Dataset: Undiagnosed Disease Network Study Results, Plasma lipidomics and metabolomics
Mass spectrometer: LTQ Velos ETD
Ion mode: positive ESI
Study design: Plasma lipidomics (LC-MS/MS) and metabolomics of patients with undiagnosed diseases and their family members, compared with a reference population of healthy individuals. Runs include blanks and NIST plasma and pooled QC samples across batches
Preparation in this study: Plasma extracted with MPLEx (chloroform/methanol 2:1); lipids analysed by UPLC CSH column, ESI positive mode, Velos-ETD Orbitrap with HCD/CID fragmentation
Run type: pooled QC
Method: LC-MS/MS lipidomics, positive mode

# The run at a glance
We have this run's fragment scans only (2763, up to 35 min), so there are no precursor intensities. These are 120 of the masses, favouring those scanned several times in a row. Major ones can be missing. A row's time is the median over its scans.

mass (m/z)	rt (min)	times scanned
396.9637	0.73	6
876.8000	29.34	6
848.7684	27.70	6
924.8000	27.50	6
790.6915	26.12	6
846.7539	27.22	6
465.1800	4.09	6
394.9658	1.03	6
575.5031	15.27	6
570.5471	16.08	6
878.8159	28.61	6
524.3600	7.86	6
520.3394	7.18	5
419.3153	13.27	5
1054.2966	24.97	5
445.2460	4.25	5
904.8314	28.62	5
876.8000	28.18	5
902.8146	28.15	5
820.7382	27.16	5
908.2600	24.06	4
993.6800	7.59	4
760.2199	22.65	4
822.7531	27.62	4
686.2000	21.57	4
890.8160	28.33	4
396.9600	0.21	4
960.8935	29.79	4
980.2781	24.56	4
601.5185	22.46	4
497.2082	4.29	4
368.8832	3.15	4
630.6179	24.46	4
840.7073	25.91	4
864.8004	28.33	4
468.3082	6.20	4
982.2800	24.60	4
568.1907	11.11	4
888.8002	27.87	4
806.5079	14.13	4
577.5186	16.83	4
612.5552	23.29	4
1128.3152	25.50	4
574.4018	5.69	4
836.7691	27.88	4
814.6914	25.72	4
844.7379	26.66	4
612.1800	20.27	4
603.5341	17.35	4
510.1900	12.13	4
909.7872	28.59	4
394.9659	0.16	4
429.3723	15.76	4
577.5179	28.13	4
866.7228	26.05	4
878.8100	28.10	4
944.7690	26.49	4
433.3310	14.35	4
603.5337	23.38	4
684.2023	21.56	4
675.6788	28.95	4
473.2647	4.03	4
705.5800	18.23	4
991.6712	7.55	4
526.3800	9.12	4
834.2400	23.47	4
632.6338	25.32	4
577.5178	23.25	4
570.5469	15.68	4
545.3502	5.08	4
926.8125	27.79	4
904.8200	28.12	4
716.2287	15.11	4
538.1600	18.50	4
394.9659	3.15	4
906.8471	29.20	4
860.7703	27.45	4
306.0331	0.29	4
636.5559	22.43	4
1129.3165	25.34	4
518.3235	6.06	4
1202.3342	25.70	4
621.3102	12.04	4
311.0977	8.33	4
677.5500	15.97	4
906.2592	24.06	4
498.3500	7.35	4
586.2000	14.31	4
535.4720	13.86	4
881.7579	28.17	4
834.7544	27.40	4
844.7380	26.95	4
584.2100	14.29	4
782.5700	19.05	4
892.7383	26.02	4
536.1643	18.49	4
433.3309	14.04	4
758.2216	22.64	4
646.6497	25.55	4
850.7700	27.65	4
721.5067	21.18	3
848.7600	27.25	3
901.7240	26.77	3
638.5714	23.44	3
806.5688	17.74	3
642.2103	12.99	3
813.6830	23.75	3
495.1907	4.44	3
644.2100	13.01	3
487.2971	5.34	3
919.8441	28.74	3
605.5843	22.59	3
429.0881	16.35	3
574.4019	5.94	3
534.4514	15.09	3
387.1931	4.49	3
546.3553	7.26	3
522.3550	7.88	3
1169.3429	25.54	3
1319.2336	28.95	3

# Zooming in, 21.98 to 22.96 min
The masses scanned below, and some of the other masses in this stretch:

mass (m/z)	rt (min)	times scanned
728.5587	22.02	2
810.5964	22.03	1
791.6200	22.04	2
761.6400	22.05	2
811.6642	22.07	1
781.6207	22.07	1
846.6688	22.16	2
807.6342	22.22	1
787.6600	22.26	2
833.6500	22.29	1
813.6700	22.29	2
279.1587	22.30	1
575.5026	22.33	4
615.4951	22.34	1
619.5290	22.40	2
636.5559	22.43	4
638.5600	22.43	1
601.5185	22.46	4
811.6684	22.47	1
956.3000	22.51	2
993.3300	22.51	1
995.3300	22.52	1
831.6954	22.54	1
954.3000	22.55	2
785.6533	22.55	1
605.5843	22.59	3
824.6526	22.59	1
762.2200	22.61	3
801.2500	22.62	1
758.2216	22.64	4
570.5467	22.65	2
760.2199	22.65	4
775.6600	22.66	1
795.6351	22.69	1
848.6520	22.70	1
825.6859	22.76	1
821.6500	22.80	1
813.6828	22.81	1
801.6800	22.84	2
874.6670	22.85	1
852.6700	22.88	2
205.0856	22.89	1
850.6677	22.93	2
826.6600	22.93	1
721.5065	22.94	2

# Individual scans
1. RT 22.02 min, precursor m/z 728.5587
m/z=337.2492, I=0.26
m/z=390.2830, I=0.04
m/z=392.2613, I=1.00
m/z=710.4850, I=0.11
Likely the lipid PE 36:1 (C41H80NO8P, [M+H-H2O]+). This scan alone may not settle the call. (p = 0.76).
Assigned peaks: m/z 337.2492 C17H38O4P+

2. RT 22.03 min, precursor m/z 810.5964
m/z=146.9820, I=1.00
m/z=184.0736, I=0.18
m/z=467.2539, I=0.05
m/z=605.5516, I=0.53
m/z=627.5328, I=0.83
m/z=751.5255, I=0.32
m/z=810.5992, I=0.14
The ion is C44H86NNaO8P+. This scan alone may not settle the call. (p = 0.92).
Assigned peaks: m/z 810.5992 precursor; m/z 751.5255 C41H77NaO8P+ (C3H9N lost); m/z 605.5516 C39H73O4+; m/z 467.2539 C23H41NaO6P+; m/z 146.9820 C2H5NaO4P+

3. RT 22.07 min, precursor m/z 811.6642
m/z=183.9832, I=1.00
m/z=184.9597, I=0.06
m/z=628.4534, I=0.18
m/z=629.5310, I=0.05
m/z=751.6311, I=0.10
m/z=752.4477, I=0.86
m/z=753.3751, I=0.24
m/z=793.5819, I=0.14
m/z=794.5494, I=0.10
Ion formula probably C47H92N2O6P+. This scan alone may not settle the call. Some main peaks are unassigned, so the spectrum may be mixed.

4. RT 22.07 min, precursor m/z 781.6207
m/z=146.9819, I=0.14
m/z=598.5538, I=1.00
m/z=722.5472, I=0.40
C43H87N2NaO6P+; most likely C43H87N2O6P as [M+Na]+. No structure assigned. (p = 0.95). Class: Sphingolipids.
Assigned peaks: m/z 722.5472 C40H78NNaO6P+ (C3H9N lost); m/z 146.9819 C2H5NaO4P+

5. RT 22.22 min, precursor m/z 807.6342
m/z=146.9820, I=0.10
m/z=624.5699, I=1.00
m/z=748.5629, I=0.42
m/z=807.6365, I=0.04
A weak lead: SM 40:2;O2, C45H89N2O6P, [M+Na]+. (p = 0.51).
Assigned peaks: m/z 807.6365 precursor; m/z 748.5629 C42H80NNaO6P+ (C3H9N lost); m/z 146.9820 C2H5NaO4P+

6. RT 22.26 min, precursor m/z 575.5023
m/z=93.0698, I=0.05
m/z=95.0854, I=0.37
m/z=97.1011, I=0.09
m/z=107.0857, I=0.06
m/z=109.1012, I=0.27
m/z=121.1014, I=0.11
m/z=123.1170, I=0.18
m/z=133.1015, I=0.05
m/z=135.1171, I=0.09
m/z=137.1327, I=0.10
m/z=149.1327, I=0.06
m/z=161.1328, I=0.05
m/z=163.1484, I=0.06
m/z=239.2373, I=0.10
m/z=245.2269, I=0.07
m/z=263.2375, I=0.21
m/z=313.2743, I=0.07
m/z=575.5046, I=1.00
The ion is C37H67O4+. (p = 0.99). Class: Glycerolipids.
Assigned peaks: m/z 575.5046 precursor; m/z 313.2743 C19H37O3+; m/z 263.2375 C18H31O+; m/z 245.2269 C18H29+; m/z 239.2373 C16H31O+; m/z 163.1484 C12H19+; m/z 161.1328 C12H17+; m/z 149.1327 C11H17+; m/z 137.1327 C10H17+; m/z 135.1171 C10H15+; m/z 133.1015 C10H13+; m/z 123.1170 C9H15+; m/z 121.1014 C9H13+; m/z 109.1012 C8H13+; m/z 107.0857 C8H11+; m/z 97.1011 C7H13+; m/z 95.0854 C7H11+; m/z 93.0698 C7H9+

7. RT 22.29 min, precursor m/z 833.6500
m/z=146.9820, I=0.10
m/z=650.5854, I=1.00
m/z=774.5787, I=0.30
Likely the lipid SM 42:3;O2 (C47H91N2O6P, [M+Na]+). (p = 0.82).
Assigned peaks: m/z 774.5787 C44H82NNaO6P+ (C3H9N lost); m/z 146.9820 C2H5NaO4P+

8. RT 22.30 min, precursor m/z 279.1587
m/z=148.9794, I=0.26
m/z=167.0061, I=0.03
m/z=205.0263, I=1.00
Ion formula probably C16H23O4+. Some main peaks are unassigned, so the spectrum may be mixed.

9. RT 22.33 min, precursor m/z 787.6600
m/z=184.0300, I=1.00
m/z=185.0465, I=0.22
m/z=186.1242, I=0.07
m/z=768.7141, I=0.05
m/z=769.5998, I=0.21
Ion formula probably C45H90N2O6P+. What was isolated is the M+2 isotope of that ion.

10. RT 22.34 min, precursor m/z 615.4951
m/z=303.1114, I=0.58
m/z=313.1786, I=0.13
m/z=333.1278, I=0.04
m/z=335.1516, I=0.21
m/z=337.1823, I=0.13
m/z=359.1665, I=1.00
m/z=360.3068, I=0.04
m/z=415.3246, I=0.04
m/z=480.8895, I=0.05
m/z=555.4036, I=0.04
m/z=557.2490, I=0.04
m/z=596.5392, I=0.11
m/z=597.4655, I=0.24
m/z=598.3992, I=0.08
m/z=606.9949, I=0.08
The ion is C37H68NaO5+. Another ion of the same compound would help confirm this.

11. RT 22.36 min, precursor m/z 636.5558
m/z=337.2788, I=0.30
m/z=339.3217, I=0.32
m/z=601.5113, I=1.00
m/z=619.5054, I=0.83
The ion is C39H74NO5+. This scan alone may not settle the call.

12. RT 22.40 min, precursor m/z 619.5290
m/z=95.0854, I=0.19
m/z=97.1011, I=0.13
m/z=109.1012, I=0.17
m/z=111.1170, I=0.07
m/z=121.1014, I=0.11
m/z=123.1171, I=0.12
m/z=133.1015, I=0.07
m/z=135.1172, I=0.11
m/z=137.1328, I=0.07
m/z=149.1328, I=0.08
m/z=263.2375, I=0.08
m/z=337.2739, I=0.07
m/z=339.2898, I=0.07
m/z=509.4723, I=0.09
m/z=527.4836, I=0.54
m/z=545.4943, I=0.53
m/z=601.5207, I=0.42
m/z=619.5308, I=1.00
Ion formula probably C39H71O5+.
Assigned peaks: m/z 619.5308 precursor; m/z 601.5207 C39H69O4+ (H2O lost); m/z 545.4943 C36H65O3+ (C3H6O2 lost); m/z 527.4836 C36H63O2+ (C3H8O3 lost); m/z 509.4723 C36H61O+; m/z 339.2898 C21H39O3+; m/z 337.2739 C21H37O3+; m/z 263.2375 C18H31O+; m/z 149.1328 C11H17+; m/z 137.1328 C10H17+; m/z 135.1172 C10H15+; m/z 133.1015 C10H13+; m/z 123.1171 C9H15+; m/z 121.1014 C9H13+; m/z 111.1170 C8H15+; m/z 109.1012 C8H13+; m/z 97.1011 C7H13+; m/z 95.0854 C7H11+

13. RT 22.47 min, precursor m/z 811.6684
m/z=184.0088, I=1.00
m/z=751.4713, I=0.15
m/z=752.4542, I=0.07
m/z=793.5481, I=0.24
Ion formula probably C47H92N2O6P+. This scan alone may not settle the call.

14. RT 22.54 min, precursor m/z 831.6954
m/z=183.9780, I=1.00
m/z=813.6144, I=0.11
Ion formula probably C47H96N2O7P+. This scan alone may not settle the call.

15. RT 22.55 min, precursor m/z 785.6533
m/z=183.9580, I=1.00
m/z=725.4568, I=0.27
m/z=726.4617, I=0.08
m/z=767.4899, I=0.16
Ion formula probably C45H90N2O6P+. This scan alone may not settle the call. Some main peaks are unassigned, so the spectrum may be mixed.

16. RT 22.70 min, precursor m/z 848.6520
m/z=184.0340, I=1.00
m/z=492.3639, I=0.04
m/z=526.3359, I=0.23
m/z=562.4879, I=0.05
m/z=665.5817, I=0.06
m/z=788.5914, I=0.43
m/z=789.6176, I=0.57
Ion formula probably C50H91NO7P+. This scan alone may not settle the call. Some main peaks are unassigned, so the spectrum may be mixed.

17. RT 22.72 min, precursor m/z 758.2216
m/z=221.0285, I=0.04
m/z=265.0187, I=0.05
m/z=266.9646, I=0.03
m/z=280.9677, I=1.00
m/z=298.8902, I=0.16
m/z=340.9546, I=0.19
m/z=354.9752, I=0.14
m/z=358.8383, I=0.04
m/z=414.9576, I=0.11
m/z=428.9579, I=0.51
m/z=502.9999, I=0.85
Reads as siloxane background ion. This scan alone may not settle the call. (p = 0.93)

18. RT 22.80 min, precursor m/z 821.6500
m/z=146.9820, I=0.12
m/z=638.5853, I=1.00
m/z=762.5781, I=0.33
C46H91N2NaO6P+; most likely C46H91N2O6P as [M+Na]+. No structure assigned. (p = 0.99). Class: Sphingolipids.
Assigned peaks: m/z 762.5781 C43H82NNaO6P+ (C3H9N lost); m/z 146.9820 C2H5NaO4P+

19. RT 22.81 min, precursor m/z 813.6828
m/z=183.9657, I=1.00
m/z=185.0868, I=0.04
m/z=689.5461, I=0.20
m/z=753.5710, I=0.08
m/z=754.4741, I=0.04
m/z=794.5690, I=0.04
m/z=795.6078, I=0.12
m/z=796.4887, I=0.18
Ion formula probably C47H94N2O6P+. This scan alone may not settle the call.

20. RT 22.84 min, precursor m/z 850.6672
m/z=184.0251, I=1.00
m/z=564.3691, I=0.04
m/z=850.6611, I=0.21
Ion formula probably C50H93NO7P+.

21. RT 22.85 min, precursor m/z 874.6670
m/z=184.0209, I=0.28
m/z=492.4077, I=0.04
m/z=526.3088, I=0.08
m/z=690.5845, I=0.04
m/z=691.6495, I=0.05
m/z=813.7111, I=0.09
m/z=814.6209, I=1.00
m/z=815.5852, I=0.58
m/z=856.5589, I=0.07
Ion formula probably C52H93NO7P+. This scan alone may not settle the call. (p = 0.73).
Assigned peaks: m/z 814.6209 C50H87O6P+•

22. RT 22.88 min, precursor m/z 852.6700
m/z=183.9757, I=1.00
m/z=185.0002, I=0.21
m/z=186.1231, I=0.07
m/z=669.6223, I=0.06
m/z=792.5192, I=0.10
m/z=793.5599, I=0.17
Ion formula probably C50H93NO7P+. What was isolated is the M+2 isotope of that ion.

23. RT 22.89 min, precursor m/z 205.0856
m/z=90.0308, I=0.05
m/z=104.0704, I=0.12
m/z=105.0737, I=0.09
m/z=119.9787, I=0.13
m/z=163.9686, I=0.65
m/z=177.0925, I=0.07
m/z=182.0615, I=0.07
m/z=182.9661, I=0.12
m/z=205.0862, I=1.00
Ion formula probably C12H13O3+. This scan alone may not settle the call.

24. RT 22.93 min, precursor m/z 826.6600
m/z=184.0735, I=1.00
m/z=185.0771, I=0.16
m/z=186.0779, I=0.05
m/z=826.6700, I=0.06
Likely the lipid PC O-40:4 (C48H90NO7P, [M+H]+). What was isolated is the M+2 isotope of that ion. (p = 0.85)

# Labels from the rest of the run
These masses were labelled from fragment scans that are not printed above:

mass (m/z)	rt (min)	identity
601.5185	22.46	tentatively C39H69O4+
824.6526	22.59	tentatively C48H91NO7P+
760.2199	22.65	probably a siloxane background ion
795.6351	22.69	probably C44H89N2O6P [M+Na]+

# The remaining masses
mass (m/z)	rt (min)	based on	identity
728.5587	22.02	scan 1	likely PE 36:1, C41H80NO8P [M+H-H2O]+
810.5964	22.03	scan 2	probably C44H86NNaO8P+
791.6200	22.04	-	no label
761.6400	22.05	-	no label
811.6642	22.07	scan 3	tentatively C47H92N2O6P+ (the spectrum may be mixed)
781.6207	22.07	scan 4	probably C43H87N2O6P [M+Na]+
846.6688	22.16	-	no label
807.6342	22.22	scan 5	tentatively SM 40:2;O2, C45H89N2O6P [M+Na]+
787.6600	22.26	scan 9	perhaps an isotope peak of C45H90N2O6P+
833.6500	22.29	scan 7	likely SM 42:3;O2, C47H91N2O6P [M+Na]+
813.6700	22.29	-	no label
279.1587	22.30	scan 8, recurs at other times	tentatively C16H23O4+ (the spectrum may be mixed) (perhaps background, or a peak's tail)
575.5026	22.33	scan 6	C37H67O4+
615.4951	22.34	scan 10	probably C37H68NaO5+
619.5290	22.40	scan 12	tentatively C39H71O5+
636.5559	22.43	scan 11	probably C39H74NO5+
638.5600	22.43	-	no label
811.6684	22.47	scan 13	tentatively C47H92N2O6P+
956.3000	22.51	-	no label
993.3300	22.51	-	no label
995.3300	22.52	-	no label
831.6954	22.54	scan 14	tentatively C47H96N2O7P+
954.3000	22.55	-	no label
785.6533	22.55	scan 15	tentatively C45H90N2O6P+ (the spectrum may be mixed)
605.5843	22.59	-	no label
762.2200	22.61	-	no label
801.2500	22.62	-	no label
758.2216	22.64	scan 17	probably a siloxane background ion
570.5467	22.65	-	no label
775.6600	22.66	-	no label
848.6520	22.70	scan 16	tentatively C50H91NO7P+ (the spectrum may be mixed)
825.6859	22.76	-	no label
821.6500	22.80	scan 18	probably C46H91N2O6P [M+Na]+
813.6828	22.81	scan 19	tentatively C47H94N2O6P+
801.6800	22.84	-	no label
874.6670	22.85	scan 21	tentatively C52H93NO7P+
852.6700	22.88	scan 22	perhaps an isotope peak of C50H93NO7P+
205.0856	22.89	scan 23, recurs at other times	tentatively C12H13O3+ (perhaps background, or a peak's tail)
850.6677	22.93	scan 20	tentatively C50H93NO7P+
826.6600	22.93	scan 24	perhaps an isotope peak of C48H91NO7P+
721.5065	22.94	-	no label